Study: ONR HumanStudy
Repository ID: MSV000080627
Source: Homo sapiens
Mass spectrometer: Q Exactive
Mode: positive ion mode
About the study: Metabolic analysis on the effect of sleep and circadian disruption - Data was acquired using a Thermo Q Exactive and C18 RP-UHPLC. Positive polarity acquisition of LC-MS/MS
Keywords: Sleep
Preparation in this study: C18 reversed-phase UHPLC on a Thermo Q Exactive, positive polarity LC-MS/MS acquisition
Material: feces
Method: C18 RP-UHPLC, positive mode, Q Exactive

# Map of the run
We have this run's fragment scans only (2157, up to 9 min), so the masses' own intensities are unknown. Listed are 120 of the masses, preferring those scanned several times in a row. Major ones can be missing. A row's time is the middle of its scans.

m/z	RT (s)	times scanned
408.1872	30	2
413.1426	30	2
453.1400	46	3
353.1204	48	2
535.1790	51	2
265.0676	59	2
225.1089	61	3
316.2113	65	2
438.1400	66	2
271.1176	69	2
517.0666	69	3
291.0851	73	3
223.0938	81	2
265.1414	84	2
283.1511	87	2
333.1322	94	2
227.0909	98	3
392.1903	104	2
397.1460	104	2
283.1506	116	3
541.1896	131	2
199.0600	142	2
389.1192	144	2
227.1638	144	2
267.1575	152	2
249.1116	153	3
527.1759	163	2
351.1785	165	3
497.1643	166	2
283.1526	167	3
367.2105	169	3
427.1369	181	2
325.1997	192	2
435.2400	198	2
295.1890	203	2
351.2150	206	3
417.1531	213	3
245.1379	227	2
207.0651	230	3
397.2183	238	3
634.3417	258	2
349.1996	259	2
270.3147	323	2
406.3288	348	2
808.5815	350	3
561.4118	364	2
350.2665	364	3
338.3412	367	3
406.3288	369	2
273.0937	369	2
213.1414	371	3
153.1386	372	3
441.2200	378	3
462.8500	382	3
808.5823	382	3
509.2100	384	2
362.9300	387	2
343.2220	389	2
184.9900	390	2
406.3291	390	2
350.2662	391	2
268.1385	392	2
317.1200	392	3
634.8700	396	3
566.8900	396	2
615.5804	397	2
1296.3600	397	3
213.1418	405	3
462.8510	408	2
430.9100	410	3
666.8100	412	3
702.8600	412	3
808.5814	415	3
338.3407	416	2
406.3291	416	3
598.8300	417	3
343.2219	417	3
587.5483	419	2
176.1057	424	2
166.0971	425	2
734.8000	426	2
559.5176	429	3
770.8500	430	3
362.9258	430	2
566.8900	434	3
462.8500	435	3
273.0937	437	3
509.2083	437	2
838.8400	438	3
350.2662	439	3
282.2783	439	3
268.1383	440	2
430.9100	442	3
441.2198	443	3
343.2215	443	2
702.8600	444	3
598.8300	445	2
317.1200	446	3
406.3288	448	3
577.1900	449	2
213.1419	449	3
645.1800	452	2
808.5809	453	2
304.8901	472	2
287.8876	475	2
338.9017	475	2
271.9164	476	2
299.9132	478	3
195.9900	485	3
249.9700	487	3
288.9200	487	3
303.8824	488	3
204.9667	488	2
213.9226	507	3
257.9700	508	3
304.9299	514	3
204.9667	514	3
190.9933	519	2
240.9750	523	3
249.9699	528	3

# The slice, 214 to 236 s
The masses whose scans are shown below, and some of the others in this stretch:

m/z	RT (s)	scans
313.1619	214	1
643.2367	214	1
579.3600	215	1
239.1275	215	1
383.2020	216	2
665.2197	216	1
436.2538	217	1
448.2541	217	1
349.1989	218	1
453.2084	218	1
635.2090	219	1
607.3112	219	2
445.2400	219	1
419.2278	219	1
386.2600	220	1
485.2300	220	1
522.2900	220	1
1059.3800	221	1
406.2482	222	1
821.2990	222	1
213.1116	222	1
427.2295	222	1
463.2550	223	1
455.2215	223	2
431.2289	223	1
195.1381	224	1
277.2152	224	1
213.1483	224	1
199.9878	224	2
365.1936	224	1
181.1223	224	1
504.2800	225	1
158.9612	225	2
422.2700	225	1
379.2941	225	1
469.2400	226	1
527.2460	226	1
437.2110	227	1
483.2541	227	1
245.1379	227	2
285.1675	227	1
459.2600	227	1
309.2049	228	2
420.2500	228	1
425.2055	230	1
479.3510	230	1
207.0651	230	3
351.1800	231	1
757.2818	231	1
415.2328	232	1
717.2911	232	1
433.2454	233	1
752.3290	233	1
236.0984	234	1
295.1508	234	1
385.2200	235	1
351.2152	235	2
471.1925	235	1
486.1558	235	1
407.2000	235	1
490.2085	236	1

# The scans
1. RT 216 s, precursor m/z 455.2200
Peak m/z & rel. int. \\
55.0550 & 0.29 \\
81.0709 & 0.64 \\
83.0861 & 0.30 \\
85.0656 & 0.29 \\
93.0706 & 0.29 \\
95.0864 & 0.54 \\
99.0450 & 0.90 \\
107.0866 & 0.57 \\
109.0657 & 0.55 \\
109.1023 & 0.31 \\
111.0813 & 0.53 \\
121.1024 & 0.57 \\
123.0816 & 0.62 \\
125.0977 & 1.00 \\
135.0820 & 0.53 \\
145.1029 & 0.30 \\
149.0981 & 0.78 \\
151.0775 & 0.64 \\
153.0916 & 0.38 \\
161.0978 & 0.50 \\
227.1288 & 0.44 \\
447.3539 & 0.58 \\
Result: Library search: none. No confident formula. Small ions: 123.0816 C8H11O+, 121.1024 C9H13+, 111.0813 C7H11O+, 109.1023 C8H13+, 109.0657 C7H9O+, 107.0866 C8H11+, 99.0450 C5H7O2+, 95.0864 C7H11+, 93.0706 C7H9+, 83.0861 C6H11+, 81.0709 C6H9+, 55.0550 C4H7+.

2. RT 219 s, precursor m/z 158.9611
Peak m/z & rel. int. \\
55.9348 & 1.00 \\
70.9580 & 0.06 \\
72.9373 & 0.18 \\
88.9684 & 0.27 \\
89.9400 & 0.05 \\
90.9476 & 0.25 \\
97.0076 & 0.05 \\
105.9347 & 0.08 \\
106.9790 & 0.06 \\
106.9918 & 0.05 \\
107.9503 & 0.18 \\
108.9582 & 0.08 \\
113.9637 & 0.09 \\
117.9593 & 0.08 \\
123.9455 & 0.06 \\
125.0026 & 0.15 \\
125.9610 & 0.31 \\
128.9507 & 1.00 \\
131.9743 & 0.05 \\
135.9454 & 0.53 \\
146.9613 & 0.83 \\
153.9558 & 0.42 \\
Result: Likely inorganic or metal-containing ion. Estimated probability 0.80.

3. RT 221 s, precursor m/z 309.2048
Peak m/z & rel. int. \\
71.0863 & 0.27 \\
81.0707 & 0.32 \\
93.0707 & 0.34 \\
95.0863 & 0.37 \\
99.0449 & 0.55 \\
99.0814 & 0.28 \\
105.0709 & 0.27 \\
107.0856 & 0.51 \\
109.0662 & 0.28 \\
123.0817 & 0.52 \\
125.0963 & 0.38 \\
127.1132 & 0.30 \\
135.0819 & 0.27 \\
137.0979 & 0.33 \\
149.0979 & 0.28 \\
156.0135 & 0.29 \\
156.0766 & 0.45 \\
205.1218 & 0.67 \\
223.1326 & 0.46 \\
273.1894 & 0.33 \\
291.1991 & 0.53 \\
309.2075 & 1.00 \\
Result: Composition C18H29O4+; not identified further. A better scan would help confirm this. Estimated probability 0.97.
Peaks:
71.0863 C5H11+
81.0707 C6H9+
93.0707 C7H9+
95.0863 C7H11+
99.0449 C5H7O2+
99.0814 C6H11O+
105.0709 C8H9+
107.0856 C8H11+
123.0817 C8H11O+
125.0963 C8H13O+
205.1218 C13H17O2+
223.1326 C13H19O3+ (loss of C5H10O)
309.2075 precursor

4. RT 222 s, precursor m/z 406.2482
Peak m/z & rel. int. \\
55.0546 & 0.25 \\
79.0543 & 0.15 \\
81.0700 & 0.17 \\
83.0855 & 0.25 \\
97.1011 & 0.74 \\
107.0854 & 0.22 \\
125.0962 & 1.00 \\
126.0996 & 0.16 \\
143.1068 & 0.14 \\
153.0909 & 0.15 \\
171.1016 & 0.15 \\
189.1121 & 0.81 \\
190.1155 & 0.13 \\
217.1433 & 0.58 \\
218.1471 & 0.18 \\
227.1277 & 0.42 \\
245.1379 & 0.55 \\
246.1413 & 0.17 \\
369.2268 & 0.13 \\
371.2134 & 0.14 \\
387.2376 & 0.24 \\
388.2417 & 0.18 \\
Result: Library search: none. No confident formula. Mass differences fit H2O + NH3 to 371.2134. Small ions: 107.0854 C8H11+, 97.1011 C7H13+, 83.0855 C6H11+, 81.0700 C6H9+, 79.0543 C6H7+, 55.0546 C4H7+.

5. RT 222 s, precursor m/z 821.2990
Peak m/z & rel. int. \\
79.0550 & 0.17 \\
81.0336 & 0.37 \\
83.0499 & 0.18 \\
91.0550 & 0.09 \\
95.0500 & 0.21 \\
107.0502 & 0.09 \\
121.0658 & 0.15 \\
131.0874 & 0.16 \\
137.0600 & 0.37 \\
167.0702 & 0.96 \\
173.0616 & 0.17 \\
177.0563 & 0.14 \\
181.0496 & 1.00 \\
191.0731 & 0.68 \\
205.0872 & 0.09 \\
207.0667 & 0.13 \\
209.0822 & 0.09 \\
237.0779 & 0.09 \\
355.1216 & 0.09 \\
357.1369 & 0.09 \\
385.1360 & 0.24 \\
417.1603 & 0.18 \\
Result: Ion formula probably C43H49O16+. A better scan would help confirm this. Estimated probability 0.77.
Peaks:
79.0550 C6H7+
81.0336 C5H5O+
83.0499 C5H7O+
91.0550 C7H7+
95.0500 C6H7O+
107.0502 C7H7O+
121.0658 C8H9O+
137.0600 C8H9O2+
167.0702 C9H11O3+
181.0496 C9H9O4+
205.0872 C12H13O3+
207.0667 C11H11O4+
209.0822 C11H13O4+
355.1216 C13H23O11+
357.1369 C13H25O11+
385.1360 C14H25O12+

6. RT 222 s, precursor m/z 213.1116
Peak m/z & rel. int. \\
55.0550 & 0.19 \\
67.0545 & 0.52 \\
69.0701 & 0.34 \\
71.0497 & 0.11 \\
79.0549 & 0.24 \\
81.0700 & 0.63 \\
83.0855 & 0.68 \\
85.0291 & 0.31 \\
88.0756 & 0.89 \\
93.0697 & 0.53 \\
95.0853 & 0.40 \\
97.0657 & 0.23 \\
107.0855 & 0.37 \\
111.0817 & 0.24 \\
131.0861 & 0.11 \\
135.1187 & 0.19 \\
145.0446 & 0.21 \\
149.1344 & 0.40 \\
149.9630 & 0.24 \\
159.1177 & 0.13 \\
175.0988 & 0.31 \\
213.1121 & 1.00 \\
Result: Composition C11H17O4+; not identified further. Estimated probability 0.98.
Peaks:
55.0550 C4H7+
67.0545 C5H7+
69.0701 C5H9+
71.0497 C4H7O+
79.0549 C6H7+
81.0700 C6H9+
83.0855 C6H11+
85.0291 C4H5O2+
93.0697 C7H9+
95.0853 C7H11+
97.0657 C6H9O+
107.0855 C8H11+
111.0817 C7H11O+
131.0861 C10H11+
213.1121 precursor

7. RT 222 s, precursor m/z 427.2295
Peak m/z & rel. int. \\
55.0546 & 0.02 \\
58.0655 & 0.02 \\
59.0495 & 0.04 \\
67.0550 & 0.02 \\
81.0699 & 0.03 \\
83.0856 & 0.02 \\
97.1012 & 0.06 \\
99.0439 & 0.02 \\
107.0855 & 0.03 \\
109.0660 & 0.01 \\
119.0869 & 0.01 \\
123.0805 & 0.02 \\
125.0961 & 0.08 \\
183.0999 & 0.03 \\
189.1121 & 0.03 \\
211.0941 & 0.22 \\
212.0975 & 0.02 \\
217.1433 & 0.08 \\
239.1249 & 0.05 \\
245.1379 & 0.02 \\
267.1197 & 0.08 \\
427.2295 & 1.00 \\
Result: Ion formula probably C20H36NaO8+.
Peaks:
55.0546 C4H7+
59.0495 C3H7O+
67.0550 C5H7+
81.0699 C6H9+
83.0856 C6H11+
97.1012 C7H13+
99.0439 C5H7O2+
107.0855 C8H11+
109.0660 C7H9O+
119.0869 C9H11+
123.0805 C8H11O+
125.0961 C8H13O+
189.1121 C9H17O4+
211.0941 C9H16NaO4+
217.1433 C11H21O4+
239.1249 C11H20NaO4+
267.1197 C12H20NaO5+
427.2295 precursor

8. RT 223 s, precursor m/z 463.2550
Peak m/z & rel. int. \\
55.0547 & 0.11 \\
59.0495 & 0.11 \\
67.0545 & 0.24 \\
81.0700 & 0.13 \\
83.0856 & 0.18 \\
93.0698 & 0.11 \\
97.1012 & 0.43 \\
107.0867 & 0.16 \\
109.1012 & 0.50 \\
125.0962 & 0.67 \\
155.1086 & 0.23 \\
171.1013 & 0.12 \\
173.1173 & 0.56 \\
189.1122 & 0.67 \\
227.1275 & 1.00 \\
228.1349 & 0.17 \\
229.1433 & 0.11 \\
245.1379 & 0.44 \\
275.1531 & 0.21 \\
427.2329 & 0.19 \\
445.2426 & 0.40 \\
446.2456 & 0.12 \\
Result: Ion formula probably C22H39O10+. This ion alone may not settle the call. Estimated probability 0.61.
Peaks:
55.0547 C4H7+
59.0495 C3H7O+
67.0545 C5H7+
81.0700 C6H9+
83.0856 C6H11+
93.0698 C7H9+
97.1012 C7H13+
107.0867 C8H11+
109.1012 C8H13+
125.0962 C8H13O+
171.1013 C9H15O3+
173.1173 C9H17O3+
189.1122 C9H17O4+
227.1275 C12H19O4+
229.1433 C12H21O4+
245.1379 C12H21O5+
427.2329 C22H35O8+ (loss of 2 H2O)
445.2426 C22H37O9+ (loss of H2O)

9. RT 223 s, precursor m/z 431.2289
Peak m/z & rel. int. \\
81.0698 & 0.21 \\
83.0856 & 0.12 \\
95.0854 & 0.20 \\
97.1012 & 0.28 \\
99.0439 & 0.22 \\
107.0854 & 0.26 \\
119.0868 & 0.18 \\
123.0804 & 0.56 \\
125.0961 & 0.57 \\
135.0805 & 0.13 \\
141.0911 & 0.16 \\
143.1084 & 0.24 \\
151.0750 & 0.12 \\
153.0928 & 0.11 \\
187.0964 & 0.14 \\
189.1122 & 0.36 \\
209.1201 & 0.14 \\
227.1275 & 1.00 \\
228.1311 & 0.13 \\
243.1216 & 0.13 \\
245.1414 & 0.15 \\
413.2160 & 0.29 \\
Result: Ion formula probably C21H35O9+.
Peaks:
81.0698 C6H9+
83.0856 C6H11+
95.0854 C7H11+
97.1012 C7H13+
99.0439 C5H7O2+
107.0854 C8H11+
119.0868 C9H11+
123.0804 C8H11O+
125.0961 C8H13O+
135.0805 C9H11O+
141.0911 C8H13O2+
151.0750 C9H11O2+
187.0964 C9H15O4+
189.1122 C9H17O4+
227.1275 C12H19O4+
243.1216 C12H19O5+
413.2160 C21H33O8+ (loss of H2O)

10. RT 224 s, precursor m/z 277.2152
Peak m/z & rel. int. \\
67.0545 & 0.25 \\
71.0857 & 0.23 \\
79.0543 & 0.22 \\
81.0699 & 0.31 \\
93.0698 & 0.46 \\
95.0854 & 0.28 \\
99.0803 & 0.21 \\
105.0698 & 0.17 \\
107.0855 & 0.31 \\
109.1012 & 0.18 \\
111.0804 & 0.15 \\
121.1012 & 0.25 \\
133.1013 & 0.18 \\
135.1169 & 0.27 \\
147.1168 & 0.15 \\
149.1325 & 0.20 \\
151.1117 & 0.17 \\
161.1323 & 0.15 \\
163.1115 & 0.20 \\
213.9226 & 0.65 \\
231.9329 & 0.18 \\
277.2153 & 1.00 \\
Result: Composition C18H29O2+; not identified further. Estimated probability 0.90.
Peaks:
67.0545 C5H7+
71.0857 C5H11+
79.0543 C6H7+
81.0699 C6H9+
93.0698 C7H9+
95.0854 C7H11+
99.0803 C6H11O+
105.0698 C8H9+
107.0855 C8H11+
109.1012 C8H13+
111.0804 C7H11O+
121.1012 C9H13+
133.1013 C10H13+
135.1169 C10H15+
147.1168 C11H15+
149.1325 C11H17+
151.1117 C10H15O+
161.1323 C12H17+
163.1115 C11H15O+
277.2153 precursor

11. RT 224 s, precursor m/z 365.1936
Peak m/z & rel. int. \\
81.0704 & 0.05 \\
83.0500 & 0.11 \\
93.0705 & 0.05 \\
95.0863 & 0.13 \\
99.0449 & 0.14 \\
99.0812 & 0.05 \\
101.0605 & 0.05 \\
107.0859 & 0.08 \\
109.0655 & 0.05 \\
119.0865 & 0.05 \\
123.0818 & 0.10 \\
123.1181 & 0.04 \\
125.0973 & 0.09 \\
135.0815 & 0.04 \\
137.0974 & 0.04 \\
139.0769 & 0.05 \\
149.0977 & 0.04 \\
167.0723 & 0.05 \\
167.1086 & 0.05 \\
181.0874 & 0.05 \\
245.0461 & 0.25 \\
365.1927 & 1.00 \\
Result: Ion formula probably C20H29O6+. A better scan would help confirm this. Estimated probability 0.70.
Peaks:
81.0704 C6H9+
83.0500 C5H7O+
93.0705 C7H9+
95.0863 C7H11+
99.0449 C5H7O2+
99.0812 C6H11O+
101.0605 C5H9O2+
107.0859 C8H11+
109.0655 C7H9O+
119.0865 C9H11+
123.0818 C8H11O+
123.1181 C9H15+
125.0973 C8H13O+
135.0815 C9H11O+
137.0974 C9H13O+
181.0874 C10H13O3+
365.1927 precursor

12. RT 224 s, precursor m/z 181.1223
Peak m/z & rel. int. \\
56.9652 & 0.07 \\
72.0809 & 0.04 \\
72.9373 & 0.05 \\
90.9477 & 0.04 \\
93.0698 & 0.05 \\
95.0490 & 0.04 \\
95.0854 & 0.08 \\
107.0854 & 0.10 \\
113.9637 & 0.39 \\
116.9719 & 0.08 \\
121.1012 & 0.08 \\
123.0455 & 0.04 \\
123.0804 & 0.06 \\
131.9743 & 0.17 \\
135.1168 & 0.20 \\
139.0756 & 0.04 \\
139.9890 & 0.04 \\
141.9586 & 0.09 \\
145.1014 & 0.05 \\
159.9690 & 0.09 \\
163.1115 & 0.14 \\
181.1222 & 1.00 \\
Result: C11H17O2+; most likely C11H16O2 as [M+H]+. No structure assigned.

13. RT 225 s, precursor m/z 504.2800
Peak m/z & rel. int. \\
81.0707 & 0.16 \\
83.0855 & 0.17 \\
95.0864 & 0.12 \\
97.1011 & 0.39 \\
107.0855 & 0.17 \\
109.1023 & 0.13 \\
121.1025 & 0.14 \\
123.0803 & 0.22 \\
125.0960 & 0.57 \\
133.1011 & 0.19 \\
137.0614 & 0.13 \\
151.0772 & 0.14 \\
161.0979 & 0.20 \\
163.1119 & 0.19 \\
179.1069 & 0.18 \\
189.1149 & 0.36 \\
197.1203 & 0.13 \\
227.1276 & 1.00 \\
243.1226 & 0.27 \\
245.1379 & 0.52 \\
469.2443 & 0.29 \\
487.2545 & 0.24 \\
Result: Ion formula probably C24H42NO10+. This ion alone may not settle the call. Estimated probability 0.59.
Peaks:
81.0707 C6H9+
83.0855 C6H11+
95.0864 C7H11+
97.1011 C7H13+
107.0855 C8H11+
109.1023 C8H13+
121.1025 C9H13+
123.0803 C8H11O+
125.0960 C8H13O+
133.1011 C10H13+
163.1119 C11H15O+
179.1069 C11H15O2+
227.1276 C12H19O4+
243.1226 C12H19O5+
245.1379 C12H21O5+
469.2443 C24H37O9+ (loss of H2O + NH3)
487.2545 C24H39O10+ (loss of NH3)

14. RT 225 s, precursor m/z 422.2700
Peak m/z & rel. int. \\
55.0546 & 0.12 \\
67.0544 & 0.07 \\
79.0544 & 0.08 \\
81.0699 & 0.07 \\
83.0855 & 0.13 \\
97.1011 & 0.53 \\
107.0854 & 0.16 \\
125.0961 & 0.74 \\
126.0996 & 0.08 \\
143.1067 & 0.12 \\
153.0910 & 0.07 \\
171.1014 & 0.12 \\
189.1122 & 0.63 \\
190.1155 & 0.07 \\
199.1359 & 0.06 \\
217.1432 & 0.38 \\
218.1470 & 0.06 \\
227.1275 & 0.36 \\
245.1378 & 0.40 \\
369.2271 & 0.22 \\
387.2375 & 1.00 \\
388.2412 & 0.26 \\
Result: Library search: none. No confident formula. Small ions: 107.0854 C8H11+, 97.1011 C7H13+, 83.0855 C6H11+, 81.0699 C6H9+, 79.0544 C6H7+, 67.0544 C5H7+, 55.0546 C4H7+.

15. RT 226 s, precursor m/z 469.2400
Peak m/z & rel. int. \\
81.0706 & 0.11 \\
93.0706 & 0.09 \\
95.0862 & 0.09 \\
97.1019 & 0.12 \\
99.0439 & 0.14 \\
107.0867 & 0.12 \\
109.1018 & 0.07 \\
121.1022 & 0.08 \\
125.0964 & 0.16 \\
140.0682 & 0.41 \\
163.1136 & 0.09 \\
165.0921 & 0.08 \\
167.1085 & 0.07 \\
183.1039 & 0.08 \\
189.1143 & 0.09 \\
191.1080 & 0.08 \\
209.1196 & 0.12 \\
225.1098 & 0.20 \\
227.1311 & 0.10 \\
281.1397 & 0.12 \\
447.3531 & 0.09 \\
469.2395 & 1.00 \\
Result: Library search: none. No confident formula. Small ions: 121.1022 C9H13+, 109.1018 C8H13+, 107.0867 C8H11+, 97.1019 C7H13+, 95.0862 C7H11+, 93.0706 C7H9+, 81.0706 C6H9+.

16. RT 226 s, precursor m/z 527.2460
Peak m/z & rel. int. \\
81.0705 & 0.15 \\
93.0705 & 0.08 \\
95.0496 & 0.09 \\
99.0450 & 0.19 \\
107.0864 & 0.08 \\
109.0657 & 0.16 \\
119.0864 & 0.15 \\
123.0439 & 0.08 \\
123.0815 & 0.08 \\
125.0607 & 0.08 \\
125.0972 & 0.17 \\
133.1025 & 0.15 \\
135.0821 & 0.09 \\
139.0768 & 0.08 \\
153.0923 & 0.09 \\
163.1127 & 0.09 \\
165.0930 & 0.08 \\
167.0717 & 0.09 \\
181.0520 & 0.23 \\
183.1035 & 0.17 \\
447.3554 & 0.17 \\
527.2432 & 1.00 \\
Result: Ion formula probably C28H40KO7+. Estimated probability 0.76.
Peaks:
81.0705 C6H9+
93.0705 C7H9+
95.0496 C6H7O+
99.0450 C5H7O2+
107.0864 C8H11+
109.0657 C7H9O+
119.0864 C9H11+
123.0439 C7H7O2+
123.0815 C8H11O+
125.0607 C7H9O2+
125.0972 C8H13O+
133.1025 C10H13+
153.0923 C9H13O2+
163.1127 C11H15O+
167.0717 C9H11O3+
527.2432 precursor

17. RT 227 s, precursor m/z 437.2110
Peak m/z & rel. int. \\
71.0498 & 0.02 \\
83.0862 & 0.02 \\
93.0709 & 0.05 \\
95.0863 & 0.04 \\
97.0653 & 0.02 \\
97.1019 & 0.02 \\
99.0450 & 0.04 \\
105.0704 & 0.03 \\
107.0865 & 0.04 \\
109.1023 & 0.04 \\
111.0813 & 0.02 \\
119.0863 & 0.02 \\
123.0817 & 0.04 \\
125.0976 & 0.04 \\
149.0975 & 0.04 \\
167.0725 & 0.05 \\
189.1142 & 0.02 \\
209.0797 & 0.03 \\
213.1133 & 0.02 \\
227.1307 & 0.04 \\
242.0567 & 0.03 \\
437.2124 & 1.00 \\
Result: C21H34NaO8+; most likely C21H34O8 as [M+Na]+. No structure assigned. This ion alone may not settle the call. Estimated probability 0.89.
Peaks:
71.0498 C4H7O+
83.0862 C6H11+
93.0709 C7H9+
95.0863 C7H11+
97.0653 C6H9O+
97.1019 C7H13+
99.0450 C5H7O2+
105.0704 C8H9+
107.0865 C8H11+
109.1023 C8H13+
111.0813 C7H11O+
119.0863 C9H11+
123.0817 C8H11O+
213.1133 C11H17O4+
437.2124 precursor

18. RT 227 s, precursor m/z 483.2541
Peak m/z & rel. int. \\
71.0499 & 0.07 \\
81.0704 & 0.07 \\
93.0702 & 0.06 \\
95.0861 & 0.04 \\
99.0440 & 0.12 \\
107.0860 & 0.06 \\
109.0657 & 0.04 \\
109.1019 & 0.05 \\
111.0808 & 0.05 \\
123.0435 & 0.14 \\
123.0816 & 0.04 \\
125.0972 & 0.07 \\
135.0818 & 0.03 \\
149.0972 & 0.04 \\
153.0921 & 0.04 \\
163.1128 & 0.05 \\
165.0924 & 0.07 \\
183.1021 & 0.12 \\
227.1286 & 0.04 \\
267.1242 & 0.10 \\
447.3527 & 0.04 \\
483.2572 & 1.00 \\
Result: Ion formula probably C23H40NaO9+. This ion alone may not settle the call. Estimated probability 0.63.
Peaks:
71.0499 C4H7O+
81.0704 C6H9+
93.0702 C7H9+
95.0861 C7H11+
99.0440 C5H7O2+
107.0860 C8H11+
109.0657 C7H9O+
109.1019 C8H13+
111.0808 C7H11O+
123.0435 C7H7O2+
123.0816 C8H11O+
125.0972 C8H13O+
135.0818 C9H11O+
149.0972 C10H13O+
153.0921 C9H13O2+
163.1128 C11H15O+
165.0924 C10H13O2+
183.1021 C10H15O3+
227.1286 C12H19O4+
267.1242 C14H19O5+
483.2572 precursor

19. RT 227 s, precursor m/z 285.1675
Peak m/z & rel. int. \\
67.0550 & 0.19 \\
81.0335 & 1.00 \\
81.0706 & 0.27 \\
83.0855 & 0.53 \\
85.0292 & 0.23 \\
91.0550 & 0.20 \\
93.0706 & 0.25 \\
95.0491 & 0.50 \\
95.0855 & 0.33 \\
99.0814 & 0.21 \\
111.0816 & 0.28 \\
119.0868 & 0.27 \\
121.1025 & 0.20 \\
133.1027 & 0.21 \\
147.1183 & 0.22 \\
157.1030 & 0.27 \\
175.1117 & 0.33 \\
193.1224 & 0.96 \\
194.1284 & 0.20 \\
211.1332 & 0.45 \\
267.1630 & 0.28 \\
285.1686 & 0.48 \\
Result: C15H25O5+; most likely C15H24O5 as [M+H]+. No structure assigned. Estimated probability 0.71. Class: Fatty Acyls.
Ranked candidates for C15H24O5 [M+H]+:
O=C(CCCCCCCc1ccco1)OCC(O)CO (in silico): 0.11
CCC=CCC1C(=O)CCC1CC(=O)OCC(O)CO: 0.10
something else: 0.79
Peaks:
67.0550 C5H7+
81.0335 C5H5O+
81.0706 C6H9+
83.0855 C6H11+
85.0292 C4H5O2+
91.0550 C7H7+
93.0706 C7H9+
95.0491 C6H7O+
95.0855 C7H11+
99.0814 C6H11O+
111.0816 C7H11O+
119.0868 C9H11+
121.1025 C9H13+
175.1117 C12H15O+
193.1224 C12H17O2+ (loss of C3H8O3)
211.1332 C12H19O3+ (loss of C3H6O2)
285.1686 precursor

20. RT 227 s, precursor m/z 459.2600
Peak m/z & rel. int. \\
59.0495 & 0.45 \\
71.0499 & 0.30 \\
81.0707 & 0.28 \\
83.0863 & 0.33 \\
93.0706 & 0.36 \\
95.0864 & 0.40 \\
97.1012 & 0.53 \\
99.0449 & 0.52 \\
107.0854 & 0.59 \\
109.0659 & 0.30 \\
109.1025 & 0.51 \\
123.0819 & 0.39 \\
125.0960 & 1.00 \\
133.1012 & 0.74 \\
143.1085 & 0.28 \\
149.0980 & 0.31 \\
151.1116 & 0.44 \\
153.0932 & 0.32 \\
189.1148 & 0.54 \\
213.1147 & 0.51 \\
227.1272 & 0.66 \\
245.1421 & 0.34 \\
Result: Ion formula probably C23H39O9+. This ion alone may not settle the call. Estimated probability 0.58.
Peaks:
59.0495 C3H7O+
71.0499 C4H7O+
81.0707 C6H9+
83.0863 C6H11+
93.0706 C7H9+
95.0864 C7H11+
97.1012 C7H13+
99.0449 C5H7O2+
107.0854 C8H11+
109.0659 C7H9O+
109.1025 C8H13+
125.0960 C8H13O+
133.1012 C10H13+
151.1116 C10H15O+
227.1272 C12H19O4+

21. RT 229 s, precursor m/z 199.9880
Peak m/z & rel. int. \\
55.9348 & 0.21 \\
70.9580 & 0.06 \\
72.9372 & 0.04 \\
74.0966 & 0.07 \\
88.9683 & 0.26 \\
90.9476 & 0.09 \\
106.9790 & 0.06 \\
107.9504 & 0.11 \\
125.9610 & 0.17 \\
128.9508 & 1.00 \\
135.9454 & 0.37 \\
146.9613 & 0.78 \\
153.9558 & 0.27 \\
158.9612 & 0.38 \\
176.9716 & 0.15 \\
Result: Likely inorganic or metal-containing ion. Estimated probability 0.80.

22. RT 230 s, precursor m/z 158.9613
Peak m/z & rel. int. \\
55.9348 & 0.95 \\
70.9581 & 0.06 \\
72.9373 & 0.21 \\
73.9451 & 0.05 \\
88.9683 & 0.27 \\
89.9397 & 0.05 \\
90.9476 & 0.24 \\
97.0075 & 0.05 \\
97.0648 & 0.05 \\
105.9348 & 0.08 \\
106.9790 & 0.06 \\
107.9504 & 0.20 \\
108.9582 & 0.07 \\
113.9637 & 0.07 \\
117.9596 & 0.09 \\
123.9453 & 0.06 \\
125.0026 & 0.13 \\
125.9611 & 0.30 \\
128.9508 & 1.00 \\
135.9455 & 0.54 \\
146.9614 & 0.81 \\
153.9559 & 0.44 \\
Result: Likely salt cluster ion. Estimated probability 0.80.

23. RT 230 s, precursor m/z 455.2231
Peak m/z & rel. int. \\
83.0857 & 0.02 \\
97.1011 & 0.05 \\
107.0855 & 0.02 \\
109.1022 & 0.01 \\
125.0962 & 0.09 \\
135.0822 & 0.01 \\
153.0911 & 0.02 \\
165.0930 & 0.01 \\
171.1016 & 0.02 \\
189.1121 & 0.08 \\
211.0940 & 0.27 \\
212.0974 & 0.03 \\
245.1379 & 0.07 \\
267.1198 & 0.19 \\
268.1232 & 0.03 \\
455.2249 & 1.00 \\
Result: Ion formula probably C21H36NaO9+.
Peaks:
83.0857 C6H11+
97.1011 C7H13+
107.0855 C8H11+
109.1022 C8H13+
125.0962 C8H13O+
153.0911 C9H13O2+
171.1016 C9H15O3+
189.1121 C9H17O4+
211.0940 C9H16NaO4+
267.1198 C12H20NaO5+
455.2249 precursor

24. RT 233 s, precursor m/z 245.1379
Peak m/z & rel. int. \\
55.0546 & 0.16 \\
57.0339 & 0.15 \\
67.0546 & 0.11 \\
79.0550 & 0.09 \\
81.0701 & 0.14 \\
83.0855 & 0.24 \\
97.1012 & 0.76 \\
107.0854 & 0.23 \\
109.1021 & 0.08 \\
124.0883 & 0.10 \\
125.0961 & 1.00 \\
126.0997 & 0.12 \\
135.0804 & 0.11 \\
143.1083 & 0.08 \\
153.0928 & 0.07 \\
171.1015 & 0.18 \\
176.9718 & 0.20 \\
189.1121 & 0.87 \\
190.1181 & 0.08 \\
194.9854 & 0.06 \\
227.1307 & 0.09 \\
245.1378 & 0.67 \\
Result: Composition C12H21O5+; not identified further. Estimated probability 0.99.
Peaks:
55.0546 C4H7+
57.0339 C3H5O+
67.0546 C5H7+
79.0550 C6H7+
81.0701 C6H9+
83.0855 C6H11+
97.1012 C7H13+
107.0854 C8H11+
109.1021 C8H13+
125.0961 C8H13O+
135.0804 C9H11O+
171.1015 C9H15O3+ (loss of C3H6O2)
189.1121 C9H17O4+ (loss of C3H4O)
245.1378 precursor

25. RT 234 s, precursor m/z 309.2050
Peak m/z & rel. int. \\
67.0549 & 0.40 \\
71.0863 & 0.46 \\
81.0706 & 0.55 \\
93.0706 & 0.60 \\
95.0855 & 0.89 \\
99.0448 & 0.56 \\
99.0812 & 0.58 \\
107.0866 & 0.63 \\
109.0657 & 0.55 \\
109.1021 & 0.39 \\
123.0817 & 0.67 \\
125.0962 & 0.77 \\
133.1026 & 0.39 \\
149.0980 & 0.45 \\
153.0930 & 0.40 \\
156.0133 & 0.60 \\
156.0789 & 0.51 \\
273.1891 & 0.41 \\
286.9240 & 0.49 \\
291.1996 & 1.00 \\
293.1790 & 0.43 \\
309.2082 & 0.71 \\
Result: Composition C18H29O4+; not identified further. Estimated probability 1.00.
Peaks:
67.0549 C5H7+
71.0863 C5H11+
81.0706 C6H9+
93.0706 C7H9+
95.0855 C7H11+
99.0448 C5H7O2+
99.0812 C6H11O+
107.0866 C8H11+
109.0657 C7H9O+
109.1021 C8H13+
123.0817 C8H11O+
125.0962 C8H13O+
309.2082 precursor

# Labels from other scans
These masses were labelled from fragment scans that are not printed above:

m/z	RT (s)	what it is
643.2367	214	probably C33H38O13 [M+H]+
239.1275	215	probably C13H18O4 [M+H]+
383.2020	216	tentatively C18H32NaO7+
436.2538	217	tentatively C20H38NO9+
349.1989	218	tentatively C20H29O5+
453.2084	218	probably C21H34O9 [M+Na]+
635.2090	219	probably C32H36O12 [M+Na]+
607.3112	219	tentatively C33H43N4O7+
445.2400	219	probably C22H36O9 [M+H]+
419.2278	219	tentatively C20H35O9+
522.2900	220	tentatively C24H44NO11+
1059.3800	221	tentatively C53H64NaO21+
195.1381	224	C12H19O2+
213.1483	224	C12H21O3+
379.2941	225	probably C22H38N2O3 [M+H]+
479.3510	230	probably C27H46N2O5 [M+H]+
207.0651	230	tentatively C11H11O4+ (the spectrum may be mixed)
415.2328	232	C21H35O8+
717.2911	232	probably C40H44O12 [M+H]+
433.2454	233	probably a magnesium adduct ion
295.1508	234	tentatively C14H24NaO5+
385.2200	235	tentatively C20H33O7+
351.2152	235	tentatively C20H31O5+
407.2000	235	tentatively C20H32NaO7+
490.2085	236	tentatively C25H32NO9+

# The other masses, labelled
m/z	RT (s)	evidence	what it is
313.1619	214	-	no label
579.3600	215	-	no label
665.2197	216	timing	probably [M+Na]+ of the molecule that gives 643.2367 (C33H38O13)
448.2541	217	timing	probably [M+NH4]+ of the molecule that gives 453.2084 (C21H34O9)
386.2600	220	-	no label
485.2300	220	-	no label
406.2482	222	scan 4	no label
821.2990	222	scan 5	tentatively C43H49O16+
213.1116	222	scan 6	C11H17O4+
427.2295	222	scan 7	tentatively C20H36NaO8+
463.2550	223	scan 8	tentatively C22H39O10+
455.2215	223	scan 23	tentatively C21H36NaO9+
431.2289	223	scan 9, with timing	probably [M+H]+ of the molecule that gives 453.2084 (C21H34O9)
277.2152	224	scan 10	C18H29O2+
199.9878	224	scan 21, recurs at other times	probably an inorganic or metal-containing ion (perhaps background, or a peak's tail)
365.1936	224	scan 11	tentatively C20H29O6+
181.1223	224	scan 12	probably C11H16O2 [M+H]+
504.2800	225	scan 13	tentatively C24H42NO10+
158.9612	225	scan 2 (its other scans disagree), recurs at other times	probably an inorganic or metal-containing ion (perhaps background, or a peak's tail)
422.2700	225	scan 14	no label
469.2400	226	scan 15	no label
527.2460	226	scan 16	tentatively C28H40KO7+
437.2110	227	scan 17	probably C21H34O8 [M+Na]+
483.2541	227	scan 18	tentatively C23H40NaO9+
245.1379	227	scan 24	C12H21O5+
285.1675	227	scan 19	probably C15H24O5 [M+H]+
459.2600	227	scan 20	tentatively C23H39O9+
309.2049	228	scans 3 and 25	probably C18H29O4+
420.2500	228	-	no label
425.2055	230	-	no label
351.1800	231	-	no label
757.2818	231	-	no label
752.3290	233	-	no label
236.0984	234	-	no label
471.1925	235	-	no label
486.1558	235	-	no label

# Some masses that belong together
- At 214 s, 2 masses probably come from one molecule, C33H38O13: 643.2367 [M+H]+ and 665.2197 [M+Na]+.
- At 218 s, 3 masses probably come from one molecule, C21H34O9: 453.2084 [M+Na]+, 431.2289 [M+H]+ and 448.2541 [M+NH4]+.